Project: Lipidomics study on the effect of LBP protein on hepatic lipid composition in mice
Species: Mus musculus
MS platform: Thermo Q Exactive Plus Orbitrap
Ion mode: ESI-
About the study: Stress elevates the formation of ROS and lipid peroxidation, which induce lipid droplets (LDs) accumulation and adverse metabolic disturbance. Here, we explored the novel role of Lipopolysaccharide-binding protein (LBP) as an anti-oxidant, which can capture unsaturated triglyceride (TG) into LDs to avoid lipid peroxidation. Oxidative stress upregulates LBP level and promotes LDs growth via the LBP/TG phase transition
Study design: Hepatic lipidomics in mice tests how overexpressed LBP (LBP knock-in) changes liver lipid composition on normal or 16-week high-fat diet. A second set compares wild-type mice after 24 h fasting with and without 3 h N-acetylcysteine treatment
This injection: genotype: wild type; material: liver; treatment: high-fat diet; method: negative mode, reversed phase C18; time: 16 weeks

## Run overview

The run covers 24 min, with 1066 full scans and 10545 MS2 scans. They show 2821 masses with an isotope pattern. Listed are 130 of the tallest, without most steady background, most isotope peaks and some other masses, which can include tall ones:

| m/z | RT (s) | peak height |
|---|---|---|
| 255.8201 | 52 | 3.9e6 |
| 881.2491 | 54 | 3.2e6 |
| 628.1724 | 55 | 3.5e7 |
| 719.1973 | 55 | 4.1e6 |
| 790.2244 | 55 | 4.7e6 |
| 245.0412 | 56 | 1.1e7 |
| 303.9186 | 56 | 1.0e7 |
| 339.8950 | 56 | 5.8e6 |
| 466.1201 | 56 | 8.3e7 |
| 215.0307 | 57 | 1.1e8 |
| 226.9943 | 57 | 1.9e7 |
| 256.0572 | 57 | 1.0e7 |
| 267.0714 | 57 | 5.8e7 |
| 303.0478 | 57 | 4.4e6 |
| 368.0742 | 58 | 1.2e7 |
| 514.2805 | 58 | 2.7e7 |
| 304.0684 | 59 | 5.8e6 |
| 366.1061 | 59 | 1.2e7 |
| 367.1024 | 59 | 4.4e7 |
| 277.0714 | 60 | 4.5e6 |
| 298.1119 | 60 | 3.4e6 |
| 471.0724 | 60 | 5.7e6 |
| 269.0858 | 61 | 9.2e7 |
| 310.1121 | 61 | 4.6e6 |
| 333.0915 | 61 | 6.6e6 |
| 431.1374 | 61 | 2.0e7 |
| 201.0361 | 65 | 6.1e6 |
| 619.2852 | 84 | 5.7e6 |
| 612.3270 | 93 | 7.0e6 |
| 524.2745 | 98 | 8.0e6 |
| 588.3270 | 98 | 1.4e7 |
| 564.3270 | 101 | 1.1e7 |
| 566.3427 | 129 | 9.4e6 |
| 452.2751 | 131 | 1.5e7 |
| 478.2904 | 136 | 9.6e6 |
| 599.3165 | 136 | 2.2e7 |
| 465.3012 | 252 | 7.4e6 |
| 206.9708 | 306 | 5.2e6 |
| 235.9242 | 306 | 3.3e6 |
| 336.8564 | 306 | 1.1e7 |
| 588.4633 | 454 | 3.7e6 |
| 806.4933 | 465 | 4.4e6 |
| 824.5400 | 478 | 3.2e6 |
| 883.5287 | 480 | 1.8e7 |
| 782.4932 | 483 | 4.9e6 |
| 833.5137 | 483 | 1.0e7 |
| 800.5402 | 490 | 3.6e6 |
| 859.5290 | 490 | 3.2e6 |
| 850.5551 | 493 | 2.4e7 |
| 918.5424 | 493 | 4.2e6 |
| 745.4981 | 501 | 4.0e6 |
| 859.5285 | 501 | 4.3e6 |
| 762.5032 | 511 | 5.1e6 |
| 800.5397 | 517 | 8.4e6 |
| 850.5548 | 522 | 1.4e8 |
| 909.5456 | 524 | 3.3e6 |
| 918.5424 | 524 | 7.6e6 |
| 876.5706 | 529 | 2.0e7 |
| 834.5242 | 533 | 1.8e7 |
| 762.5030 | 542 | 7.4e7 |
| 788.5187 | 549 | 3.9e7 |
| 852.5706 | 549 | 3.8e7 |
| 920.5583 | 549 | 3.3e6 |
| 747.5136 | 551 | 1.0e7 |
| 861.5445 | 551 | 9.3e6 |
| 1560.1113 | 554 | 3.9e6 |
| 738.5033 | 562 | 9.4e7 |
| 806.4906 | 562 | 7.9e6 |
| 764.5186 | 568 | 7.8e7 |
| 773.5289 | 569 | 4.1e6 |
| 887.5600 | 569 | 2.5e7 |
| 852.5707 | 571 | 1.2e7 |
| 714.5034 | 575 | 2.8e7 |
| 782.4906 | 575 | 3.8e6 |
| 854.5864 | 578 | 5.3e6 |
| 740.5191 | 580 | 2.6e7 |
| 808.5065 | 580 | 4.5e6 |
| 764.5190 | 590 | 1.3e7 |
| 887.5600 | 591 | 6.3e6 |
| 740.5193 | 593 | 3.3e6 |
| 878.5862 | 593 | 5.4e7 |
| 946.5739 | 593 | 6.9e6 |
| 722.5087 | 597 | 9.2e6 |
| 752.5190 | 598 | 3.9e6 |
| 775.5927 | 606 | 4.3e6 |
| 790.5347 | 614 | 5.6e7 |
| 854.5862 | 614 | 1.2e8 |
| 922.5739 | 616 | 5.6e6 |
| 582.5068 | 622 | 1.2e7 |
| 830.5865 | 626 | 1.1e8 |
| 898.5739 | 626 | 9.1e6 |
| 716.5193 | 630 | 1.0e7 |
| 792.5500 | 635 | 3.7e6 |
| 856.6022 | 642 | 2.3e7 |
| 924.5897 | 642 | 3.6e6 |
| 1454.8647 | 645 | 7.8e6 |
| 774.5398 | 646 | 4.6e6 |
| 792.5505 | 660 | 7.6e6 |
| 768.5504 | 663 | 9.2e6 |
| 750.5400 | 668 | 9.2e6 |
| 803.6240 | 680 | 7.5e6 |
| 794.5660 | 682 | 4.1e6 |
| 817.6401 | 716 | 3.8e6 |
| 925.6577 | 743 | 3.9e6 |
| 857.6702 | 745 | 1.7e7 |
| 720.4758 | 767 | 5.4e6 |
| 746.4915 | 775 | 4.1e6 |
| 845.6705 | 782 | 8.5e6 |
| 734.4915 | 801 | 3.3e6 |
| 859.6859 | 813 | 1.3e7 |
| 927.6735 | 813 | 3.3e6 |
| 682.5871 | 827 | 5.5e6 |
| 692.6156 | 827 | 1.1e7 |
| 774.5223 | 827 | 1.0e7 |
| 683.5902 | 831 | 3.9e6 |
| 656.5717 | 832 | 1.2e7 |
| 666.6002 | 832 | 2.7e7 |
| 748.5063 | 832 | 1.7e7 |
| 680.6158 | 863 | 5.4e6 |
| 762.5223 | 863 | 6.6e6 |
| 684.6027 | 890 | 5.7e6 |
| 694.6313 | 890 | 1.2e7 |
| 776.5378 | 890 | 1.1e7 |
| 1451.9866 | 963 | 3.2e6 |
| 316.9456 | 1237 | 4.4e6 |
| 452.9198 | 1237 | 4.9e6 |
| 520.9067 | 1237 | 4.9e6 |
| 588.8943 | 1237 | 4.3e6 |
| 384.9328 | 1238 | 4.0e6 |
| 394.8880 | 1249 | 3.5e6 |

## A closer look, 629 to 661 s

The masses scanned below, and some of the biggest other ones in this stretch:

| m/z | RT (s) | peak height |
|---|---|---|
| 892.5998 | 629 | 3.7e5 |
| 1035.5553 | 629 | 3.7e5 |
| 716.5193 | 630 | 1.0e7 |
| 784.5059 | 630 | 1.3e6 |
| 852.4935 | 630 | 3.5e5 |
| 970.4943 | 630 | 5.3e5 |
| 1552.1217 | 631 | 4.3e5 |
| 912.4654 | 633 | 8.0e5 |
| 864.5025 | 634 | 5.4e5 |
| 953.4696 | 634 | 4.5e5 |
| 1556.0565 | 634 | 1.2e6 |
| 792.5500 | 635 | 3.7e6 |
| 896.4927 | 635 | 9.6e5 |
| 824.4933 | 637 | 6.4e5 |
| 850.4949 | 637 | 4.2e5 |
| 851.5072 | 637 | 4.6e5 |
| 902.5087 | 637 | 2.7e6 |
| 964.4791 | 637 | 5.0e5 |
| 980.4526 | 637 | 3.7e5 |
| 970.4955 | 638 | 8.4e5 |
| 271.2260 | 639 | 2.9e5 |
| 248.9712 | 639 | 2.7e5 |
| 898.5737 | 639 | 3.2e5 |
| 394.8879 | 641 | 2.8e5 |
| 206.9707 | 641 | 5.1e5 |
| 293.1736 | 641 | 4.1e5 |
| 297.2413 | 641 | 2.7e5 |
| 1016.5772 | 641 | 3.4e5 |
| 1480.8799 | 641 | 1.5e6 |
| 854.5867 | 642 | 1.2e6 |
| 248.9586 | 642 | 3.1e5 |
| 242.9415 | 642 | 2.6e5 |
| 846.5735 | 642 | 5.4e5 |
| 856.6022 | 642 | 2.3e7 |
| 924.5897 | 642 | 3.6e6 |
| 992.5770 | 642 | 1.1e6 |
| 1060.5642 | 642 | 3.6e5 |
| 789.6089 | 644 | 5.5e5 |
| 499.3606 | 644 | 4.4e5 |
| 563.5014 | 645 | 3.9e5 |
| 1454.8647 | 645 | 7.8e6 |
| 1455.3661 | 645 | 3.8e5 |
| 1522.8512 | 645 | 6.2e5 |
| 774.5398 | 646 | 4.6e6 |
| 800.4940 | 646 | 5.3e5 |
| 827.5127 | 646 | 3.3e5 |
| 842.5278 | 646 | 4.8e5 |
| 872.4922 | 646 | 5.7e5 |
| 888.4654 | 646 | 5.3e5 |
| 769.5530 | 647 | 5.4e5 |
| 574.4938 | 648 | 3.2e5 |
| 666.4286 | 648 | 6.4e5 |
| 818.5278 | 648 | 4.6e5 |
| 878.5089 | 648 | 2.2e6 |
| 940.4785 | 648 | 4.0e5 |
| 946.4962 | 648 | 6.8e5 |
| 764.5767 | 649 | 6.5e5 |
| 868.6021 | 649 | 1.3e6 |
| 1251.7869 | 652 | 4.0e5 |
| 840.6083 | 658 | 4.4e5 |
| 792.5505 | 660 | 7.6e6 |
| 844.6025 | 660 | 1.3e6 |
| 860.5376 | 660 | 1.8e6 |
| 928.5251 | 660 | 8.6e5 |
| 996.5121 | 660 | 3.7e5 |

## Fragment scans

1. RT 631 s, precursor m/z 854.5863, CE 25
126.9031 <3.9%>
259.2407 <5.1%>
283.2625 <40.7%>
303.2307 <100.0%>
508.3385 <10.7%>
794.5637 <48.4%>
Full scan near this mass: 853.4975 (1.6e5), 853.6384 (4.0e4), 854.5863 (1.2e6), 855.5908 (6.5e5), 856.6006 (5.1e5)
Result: The fragments point to phosphatidylcholine: PC 18:0_20:4, C46H84NO8P, [M+HCOO]-. Double-bond positions are not determined.
Assigned peaks:
- 259.2407 = C19H31-
- 283.2625 = C18H35O2-
- 303.2307 = C20H31O2-
- 508.3385 = C25H51NO7P-
- 794.5637 = C45H81NO8P- loss of C2H4O2

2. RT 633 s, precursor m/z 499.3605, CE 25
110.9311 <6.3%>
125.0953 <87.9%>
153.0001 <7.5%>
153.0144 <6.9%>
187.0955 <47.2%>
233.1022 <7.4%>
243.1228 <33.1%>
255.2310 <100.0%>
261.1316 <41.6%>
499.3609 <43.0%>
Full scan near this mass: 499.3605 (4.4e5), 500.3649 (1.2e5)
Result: Composition C28H51O7-; not identified further. (p = 1.00). Class: Glycerolipids.
Assigned peaks:
- 125.0953 = C8H13O-
- 187.0955 = C9H15O4-
- 243.1228 = C12H19O5-
- 255.2310 = C16H31O2-
- 261.1316 = C12H21O6-
- 499.3609 = C28H51O7- (precursor)

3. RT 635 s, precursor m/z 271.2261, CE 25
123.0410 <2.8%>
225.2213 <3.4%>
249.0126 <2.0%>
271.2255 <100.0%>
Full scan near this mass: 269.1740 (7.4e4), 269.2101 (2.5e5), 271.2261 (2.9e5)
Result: Composition C16H31O3-; not identified further.

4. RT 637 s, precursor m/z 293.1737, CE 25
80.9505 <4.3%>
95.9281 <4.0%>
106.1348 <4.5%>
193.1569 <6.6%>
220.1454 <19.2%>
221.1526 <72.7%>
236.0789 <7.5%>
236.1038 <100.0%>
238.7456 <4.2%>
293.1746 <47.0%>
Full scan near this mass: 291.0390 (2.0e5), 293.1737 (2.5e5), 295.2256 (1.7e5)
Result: C17H25O4-; most likely C17H26O4 as [M-H]-. No structure assigned. (p = 0.97).
Assigned peaks:
- 220.1454 = C14H20O2-•
- 221.1526 = C14H21O2- loss of C3H4O2
- 236.1038 = C13H16O4-•
- 293.1746 = C17H25O4- (precursor)
Chance of each structure for C17H26O4 [M-H]-:
- CC(C)(C)C1=CC(O)(CCC(=O)O)C=C(C(C)(C)C)C1=O (36%)
- CCOC(=O)C1=CC(O)(C(C)(C)C)C(=O)C(C(C)(C)C)=C1 (4%)
- (3,5-ditert-butyl-4-hydroxyphenyl) 3-hydroxypropanoate, CC(C)(C)c1cc(OC(=O)CCO)cc(C(C)(C)C)c1O (4%)
- other (56%)

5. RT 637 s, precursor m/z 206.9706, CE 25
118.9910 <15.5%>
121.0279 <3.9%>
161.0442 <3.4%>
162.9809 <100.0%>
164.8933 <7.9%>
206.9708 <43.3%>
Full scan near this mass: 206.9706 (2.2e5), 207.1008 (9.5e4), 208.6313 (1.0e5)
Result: Likely inorganic or metal-containing ion. A better scan would help confirm this. (p = 0.78)

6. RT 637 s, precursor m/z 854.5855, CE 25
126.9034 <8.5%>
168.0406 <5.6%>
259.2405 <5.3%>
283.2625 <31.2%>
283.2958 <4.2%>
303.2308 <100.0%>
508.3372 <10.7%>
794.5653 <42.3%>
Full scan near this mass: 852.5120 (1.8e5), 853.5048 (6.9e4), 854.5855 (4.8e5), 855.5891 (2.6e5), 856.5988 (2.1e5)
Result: The fragments point to phosphatidylcholine: PC 18:0_20:4, C46H84NO8P, [M+HCOO]-.
Assigned peaks:
- 259.2405 = C19H31-
- 283.2625 = C18H35O2-
- 303.2308 = C20H31O2-
- 508.3372 = C25H51NO7P-
- 794.5653 = C45H81NO8P- loss of C2H4O2

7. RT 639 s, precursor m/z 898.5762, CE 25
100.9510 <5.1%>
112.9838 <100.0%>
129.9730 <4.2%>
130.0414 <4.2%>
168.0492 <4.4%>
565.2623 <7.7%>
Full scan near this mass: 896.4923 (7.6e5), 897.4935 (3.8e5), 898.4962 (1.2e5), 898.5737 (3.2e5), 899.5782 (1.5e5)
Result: Tentative composition C48H85NO12P-. A better scan would help confirm this. Much of the strong signal is not assigned to this ion.

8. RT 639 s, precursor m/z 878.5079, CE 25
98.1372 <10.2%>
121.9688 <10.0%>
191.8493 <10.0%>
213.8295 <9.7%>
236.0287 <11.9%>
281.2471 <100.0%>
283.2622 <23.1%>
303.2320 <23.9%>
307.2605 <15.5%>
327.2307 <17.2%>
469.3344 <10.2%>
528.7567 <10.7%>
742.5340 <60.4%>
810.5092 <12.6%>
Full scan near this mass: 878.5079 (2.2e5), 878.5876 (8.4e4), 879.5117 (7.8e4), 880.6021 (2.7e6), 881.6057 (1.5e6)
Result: Tentative composition C45H76F3NO10P-. This ion alone may not settle the call. (p = 0.84).
Assigned peaks:
- 236.0287 = C5H10F3NO4P-
- 281.2471 = C18H33O2-
- 283.2622 = C18H35O2-
- 303.2320 = C17H32FO3-

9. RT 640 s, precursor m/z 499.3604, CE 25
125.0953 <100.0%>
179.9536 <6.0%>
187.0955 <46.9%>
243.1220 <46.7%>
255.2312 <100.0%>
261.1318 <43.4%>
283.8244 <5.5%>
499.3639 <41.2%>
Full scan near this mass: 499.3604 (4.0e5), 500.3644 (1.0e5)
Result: Composition C28H51O7-; not identified further. (p = 1.00). Class: Glycerolipids.
Assigned peaks:
- 125.0953 = C8H13O-
- 187.0955 = C9H15O4-
- 243.1220 = C12H19O5-
- 255.2312 = C16H31O2-
- 261.1318 = C12H21O6-
- 499.3639 = C28H51O7- (precursor)

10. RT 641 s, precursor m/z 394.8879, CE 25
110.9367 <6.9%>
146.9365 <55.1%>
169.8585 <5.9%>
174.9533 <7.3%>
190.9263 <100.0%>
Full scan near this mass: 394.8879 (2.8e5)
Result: Likely inorganic or metal-containing ion. A better scan would help confirm this. (p = 0.78)

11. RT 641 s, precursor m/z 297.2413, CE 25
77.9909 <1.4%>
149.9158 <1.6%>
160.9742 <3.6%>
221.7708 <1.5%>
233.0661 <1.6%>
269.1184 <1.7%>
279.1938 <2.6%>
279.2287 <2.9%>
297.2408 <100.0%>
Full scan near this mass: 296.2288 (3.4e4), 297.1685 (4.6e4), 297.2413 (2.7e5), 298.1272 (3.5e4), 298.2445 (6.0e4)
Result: Composition C18H33O3-; not identified further. A better scan would help confirm this.

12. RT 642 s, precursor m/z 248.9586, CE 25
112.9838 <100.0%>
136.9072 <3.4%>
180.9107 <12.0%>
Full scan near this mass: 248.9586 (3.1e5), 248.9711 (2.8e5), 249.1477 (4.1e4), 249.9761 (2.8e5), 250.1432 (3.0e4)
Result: Likely inorganic or metal-containing ion. A better scan would help confirm this. (p = 0.78) The spectrum may be mixed.

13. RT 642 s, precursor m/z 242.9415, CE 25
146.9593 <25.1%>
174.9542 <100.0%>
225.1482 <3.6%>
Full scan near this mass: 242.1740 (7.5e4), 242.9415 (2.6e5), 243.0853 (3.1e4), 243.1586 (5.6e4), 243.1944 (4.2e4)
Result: Likely inorganic or metal-containing ion. A better scan would help confirm this. (p = 0.78)

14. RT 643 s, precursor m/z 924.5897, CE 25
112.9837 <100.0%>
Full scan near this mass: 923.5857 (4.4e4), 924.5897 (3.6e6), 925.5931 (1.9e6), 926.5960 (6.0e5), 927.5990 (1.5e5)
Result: Composition C48H88NNaO12P-; not identified further. This ion alone may not settle the call. (p = 0.97).
Assigned peaks:
- 112.9837 = C2H2NaO4-

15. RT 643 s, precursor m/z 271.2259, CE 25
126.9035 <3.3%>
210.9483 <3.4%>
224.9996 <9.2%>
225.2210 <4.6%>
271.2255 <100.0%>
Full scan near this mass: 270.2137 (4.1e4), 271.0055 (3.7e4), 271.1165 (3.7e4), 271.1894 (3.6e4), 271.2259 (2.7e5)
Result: Composition C16H31O3-; not identified further. A better scan would help confirm this.

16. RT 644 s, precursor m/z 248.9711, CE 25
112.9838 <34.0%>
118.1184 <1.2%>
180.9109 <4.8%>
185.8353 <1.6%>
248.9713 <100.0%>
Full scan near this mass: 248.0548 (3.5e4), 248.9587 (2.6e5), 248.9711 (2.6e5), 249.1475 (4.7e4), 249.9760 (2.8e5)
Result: Likely inorganic or metal-containing ion. (p = 0.65) The spectrum may be mixed.

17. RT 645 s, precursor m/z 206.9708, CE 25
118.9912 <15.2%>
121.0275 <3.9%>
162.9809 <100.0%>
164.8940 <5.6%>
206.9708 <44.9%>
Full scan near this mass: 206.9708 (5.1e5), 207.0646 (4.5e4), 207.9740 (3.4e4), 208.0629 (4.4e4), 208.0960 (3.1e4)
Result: Likely inorganic or metal-containing ion. A better scan would help confirm this. (p = 0.78)

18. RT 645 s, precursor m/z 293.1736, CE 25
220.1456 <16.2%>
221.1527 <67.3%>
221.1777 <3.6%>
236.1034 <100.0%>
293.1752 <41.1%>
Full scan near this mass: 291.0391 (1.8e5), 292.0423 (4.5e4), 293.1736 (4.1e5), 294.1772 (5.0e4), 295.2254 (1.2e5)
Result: C17H25O4-; most likely C17H26O4 as [M-H]-. No structure assigned. (p = 0.99).
Assigned peaks:
- 220.1456 = C14H20O2-•
- 221.1527 = C14H21O2- loss of C3H4O2
- 236.1034 = C13H16O4-•
- 293.1752 = C17H25O4- (precursor)
Chance of each structure for C17H26O4 [M-H]-:
- CC(C)(C)C1=CC(O)(CCC(=O)O)C=C(C(C)(C)C)C1=O (37%)
- CCOC(=O)C1=CC(O)(C(C)(C)C)C(=O)C(C(C)(C)C)=C1 (4%)
- (3,5-ditert-butyl-4-hydroxyphenyl) 3-hydroxypropanoate, CC(C)(C)c1cc(OC(=O)CCO)cc(C(C)(C)C)c1O (4%)
- other (55%)

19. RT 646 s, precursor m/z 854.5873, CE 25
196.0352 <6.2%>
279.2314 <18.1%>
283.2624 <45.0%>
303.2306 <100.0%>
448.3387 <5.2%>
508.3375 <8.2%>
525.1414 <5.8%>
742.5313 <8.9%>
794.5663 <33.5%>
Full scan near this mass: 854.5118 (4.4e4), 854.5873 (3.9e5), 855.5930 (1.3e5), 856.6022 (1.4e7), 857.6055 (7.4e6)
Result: phosphatidylcholine; PC 18:0_20:4; C46H84NO8P; [M+HCOO]-.
Assigned peaks:
- 279.2314 = C18H31O2-
- 283.2624 = C18H35O2-
- 303.2306 = C20H31O2-
- 448.3387 = C27H46NO4-
- 508.3375 = C25H51NO7P-
- 742.5313 = C41H77NO8P-
- 794.5663 = C45H81NO8P- loss of C2H4O2

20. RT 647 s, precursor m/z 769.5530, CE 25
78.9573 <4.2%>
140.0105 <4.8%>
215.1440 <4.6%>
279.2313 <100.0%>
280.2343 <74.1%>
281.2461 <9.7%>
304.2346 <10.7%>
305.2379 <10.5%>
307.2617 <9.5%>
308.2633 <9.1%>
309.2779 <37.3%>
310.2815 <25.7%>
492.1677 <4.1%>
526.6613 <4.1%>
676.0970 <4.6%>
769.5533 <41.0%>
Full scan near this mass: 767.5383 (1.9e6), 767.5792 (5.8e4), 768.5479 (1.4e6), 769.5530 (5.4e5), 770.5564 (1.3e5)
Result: Lipid PE 38:3 (C43H80NO8P, [M-H]-); chains and positions are not fixed. The selected precursor is its M+1 isotope peak. (p = 0.93)

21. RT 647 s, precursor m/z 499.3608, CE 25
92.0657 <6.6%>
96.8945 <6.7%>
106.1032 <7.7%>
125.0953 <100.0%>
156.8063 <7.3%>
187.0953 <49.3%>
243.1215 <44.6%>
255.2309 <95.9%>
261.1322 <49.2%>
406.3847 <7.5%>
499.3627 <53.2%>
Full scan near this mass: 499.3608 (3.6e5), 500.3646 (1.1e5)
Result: Composition C28H51O7-; not identified further. (p = 1.00). Class: Glycerolipids.
Assigned peaks:
- 125.0953 = C8H13O-
- 187.0953 = C9H15O4-
- 243.1215 = C12H19O5-
- 255.2309 = C16H31O2-
- 261.1322 = C12H21O6-
- 499.3627 = C28H51O7- (precursor)

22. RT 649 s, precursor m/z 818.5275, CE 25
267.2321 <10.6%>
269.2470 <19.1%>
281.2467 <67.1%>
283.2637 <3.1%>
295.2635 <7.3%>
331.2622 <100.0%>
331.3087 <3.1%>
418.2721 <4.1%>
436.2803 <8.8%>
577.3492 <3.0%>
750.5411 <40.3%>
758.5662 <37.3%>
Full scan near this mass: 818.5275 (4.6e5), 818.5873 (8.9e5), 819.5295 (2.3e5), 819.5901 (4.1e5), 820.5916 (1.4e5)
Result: Likely the lipid PE O-38:5 (C43H78NO7P, [M-H+HCOONa]-). This ion alone may not settle the call. (p = 0.74) The spectrum may be mixed.
Assigned peaks:
- 269.2470 = C17H33O2-
- 281.2467 = C18H33O2-
- 331.2622 = C22H35O2-
- 418.2721 = C28H36NO2-

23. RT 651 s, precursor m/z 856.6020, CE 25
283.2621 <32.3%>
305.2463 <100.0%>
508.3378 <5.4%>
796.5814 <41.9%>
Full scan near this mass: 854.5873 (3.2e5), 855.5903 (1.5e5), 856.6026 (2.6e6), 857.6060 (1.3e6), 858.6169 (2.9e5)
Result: The fragments point to phosphatidylcholine: PC 18:0_20:3, C46H86NO8P, [M+HCOO]-.
Assigned peaks:
- 283.2621 = C18H35O2-
- 305.2463 = C20H33O2-
- 508.3378 = C25H51NO7P-
- 796.5814 = C45H83NO8P- loss of C2H4O2

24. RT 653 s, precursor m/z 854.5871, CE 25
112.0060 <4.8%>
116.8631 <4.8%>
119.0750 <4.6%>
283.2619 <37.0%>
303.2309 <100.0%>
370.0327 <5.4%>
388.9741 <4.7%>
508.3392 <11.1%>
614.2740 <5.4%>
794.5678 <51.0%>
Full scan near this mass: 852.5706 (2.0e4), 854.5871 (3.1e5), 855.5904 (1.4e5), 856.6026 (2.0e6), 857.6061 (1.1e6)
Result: Lipid: PC 18:0_20:4 (C46H84NO8P, [M+HCOO]-).
Assigned peaks:
- 283.2619 = C18H35O2-
- 303.2309 = C20H31O2-

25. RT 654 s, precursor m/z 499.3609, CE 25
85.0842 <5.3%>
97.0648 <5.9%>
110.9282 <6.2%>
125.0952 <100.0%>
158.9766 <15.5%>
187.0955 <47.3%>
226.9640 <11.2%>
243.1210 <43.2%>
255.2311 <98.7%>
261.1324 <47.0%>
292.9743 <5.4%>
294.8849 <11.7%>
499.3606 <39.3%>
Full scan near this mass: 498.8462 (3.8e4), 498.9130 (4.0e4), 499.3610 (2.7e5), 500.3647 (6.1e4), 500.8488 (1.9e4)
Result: Composition C28H51O7-; not identified further. (p = 1.00). Class: Glycerolipids.
Assigned peaks:
- 97.0648 = C6H9O-
- 125.0952 = C8H13O-
- 187.0955 = C9H15O4-
- 243.1210 = C12H19O5-
- 255.2311 = C16H31O2-
- 261.1324 = C12H21O6-
- 499.3606 = C28H51O7- (precursor)

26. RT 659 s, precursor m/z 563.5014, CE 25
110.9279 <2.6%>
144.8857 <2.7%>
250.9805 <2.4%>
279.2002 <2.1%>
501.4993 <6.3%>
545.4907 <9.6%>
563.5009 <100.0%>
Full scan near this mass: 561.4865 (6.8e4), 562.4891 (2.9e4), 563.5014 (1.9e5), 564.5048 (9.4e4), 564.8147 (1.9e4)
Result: Composition C36H67O4-; not identified further. (p = 0.98). Class: Fatty Acyls.
Assigned peaks:
- 501.4993 = C35H65O- loss of CH2O3
- 545.4907 = C36H65O3- loss of H2O
- 563.5009 = C36H67O4- (precursor)
Chance of each structure for C36H68O4 [M-H]-:
- 9-[(Z)-non-3-enyl]-10-octylnonadecanedioic acid, CCCCCC=CCCC(CCCCCCCC(=O)O)C(CCCCCCCC)CCCCCCCCC(=O)O (7%)
- other (93%)

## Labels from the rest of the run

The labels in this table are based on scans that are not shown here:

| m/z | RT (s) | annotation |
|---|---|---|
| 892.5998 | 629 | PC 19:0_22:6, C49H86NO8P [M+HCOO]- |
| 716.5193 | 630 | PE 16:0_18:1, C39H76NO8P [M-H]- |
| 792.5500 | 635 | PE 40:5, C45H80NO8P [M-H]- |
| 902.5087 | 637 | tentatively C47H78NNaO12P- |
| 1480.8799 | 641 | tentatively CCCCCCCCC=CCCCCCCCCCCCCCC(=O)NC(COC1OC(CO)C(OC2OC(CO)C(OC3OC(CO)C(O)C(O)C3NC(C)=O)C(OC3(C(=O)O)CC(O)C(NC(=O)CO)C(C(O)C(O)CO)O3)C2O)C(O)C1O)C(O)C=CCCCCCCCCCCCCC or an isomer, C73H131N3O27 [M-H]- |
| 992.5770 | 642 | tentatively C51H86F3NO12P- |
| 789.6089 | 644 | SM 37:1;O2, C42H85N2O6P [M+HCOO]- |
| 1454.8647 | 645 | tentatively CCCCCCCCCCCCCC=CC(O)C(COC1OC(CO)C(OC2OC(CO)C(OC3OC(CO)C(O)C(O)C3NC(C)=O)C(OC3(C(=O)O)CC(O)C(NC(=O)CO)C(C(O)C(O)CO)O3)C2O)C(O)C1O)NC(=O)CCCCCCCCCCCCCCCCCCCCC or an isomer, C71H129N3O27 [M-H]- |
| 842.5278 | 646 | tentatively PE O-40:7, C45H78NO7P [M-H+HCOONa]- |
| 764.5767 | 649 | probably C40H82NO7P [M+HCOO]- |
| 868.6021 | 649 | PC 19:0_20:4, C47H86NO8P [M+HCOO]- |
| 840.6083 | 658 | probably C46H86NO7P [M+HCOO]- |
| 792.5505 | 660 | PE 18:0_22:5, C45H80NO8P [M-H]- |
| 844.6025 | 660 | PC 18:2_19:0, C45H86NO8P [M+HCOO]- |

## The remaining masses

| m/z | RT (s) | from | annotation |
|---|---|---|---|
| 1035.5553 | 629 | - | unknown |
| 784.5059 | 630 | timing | probably [M-H+HCOONa]- of the molecule that gives 716.5193 (PE 16:0_18:1) |
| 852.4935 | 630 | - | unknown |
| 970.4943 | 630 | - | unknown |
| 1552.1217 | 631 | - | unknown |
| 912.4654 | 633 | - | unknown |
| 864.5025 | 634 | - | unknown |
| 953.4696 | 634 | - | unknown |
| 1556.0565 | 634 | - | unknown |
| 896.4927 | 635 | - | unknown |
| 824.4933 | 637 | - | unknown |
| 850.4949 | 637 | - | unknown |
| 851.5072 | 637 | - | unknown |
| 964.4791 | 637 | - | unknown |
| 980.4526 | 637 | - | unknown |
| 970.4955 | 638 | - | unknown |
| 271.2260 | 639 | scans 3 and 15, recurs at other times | probably C16H31O3- (perhaps background, or a peak's tail) |
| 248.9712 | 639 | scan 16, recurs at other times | probably an inorganic or metal-containing ion (perhaps background, or a peak's tail) |
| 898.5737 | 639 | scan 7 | tentatively C48H85NO12P- (the spectrum may be mixed) |
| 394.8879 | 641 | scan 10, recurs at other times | probably an inorganic or metal-containing ion (perhaps background, or a peak's tail) |
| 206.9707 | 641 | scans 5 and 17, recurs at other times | probably an inorganic or metal-containing ion (perhaps background, or a peak's tail) |
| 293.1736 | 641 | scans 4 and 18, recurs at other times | probably C17H26O4 [M-H]- (perhaps background, or a peak's tail) |
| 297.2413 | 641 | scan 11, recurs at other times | probably C18H33O3- (perhaps background, or a peak's tail) |
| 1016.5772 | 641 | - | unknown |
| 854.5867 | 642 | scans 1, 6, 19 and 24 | PC 18:0_20:4, C46H84NO8P [M+HCOO]- |
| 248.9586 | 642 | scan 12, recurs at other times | probably an inorganic or metal-containing ion (perhaps background, or a peak's tail) |
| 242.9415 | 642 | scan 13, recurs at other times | probably an inorganic or metal-containing ion (perhaps background, or a peak's tail) |
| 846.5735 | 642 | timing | probably [M+Cl]- of the molecule that gives 856.6022 (PC 18:0_20:3) |
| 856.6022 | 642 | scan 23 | PC 18:0_20:3, C46H86NO8P [M+HCOO]- |
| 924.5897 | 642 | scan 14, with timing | probably [M+HCOO+HCOONa]- of the molecule that gives 856.6022 (PC 18:0_20:3) |
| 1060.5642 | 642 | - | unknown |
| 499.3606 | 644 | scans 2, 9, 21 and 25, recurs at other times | C28H51O7- (perhaps background, or a peak's tail) |
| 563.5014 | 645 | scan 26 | C36H67O4- |
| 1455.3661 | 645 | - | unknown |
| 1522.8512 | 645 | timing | probably [M-H+HCOONa]- of the molecule that gives 1454.8647 (C71H129N3O27) |
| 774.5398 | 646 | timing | probably [M-H]- of the molecule that gives 842.5278 (tentatively PE O-40:7) |
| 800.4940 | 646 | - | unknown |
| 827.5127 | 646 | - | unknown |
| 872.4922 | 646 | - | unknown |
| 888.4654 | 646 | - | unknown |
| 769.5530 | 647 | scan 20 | perhaps an isotope peak of C43H79NO8P- |
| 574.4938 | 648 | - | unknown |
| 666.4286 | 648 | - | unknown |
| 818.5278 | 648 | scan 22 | likely PE O-38:5, C43H78NO7P [M-H+HCOONa]- (the spectrum may be mixed) |
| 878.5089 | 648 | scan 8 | tentatively C45H76F3NO10P- |
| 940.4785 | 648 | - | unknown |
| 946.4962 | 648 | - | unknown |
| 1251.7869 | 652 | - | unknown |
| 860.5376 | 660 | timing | probably [M-H+HCOONa]- of the molecule that gives 792.5505 (PE 18:0_22:5) |
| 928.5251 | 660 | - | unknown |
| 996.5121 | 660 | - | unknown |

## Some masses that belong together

- At 630 s, 2 masses probably come from one molecule, PE 16:0_18:1 (C39H76NO8P): 716.5193 [M-H]- and 784.5059 [M-H+HCOONa]-.
- At 642 s, 3 masses probably come from one molecule, PC 18:0_20:3 (C46H86NO8P): 856.6022 [M+HCOO]-, 846.5735 [M+Cl]- and 924.5897 [M+HCOO+HCOONa]-.
- At 645 s, 2 masses probably come from one molecule, tentatively CCCCCCCCCCCCCC=CC(O)C(COC1OC(CO)C(OC2OC(CO)C(OC3OC(CO)C(O)C(O)C3NC(C)=O)C(OC3(C(=O)O)CC(O)C(NC(=O)CO)C(C(O)C(O)CO)O3)C2O)C(O)C1O)NC(=O)CCCCCCCCCCCCCCCCCCCCC or an isomer (C71H129N3O27): 1454.8647 [M-H]- and 1522.8512 [M-H+HCOONa]-.
- At 646 s, 2 masses probably come from one molecule, tentatively PE O-40:7 (C45H78NO7P): 842.5278 [M-H+HCOONa]- and 774.5398 [M-H]-.
- At 660 s, 2 masses probably come from one molecule, PE 18:0_22:5 (C45H80NO8P): 792.5505 [M-H]- and 860.5376 [M-H+HCOONa]-.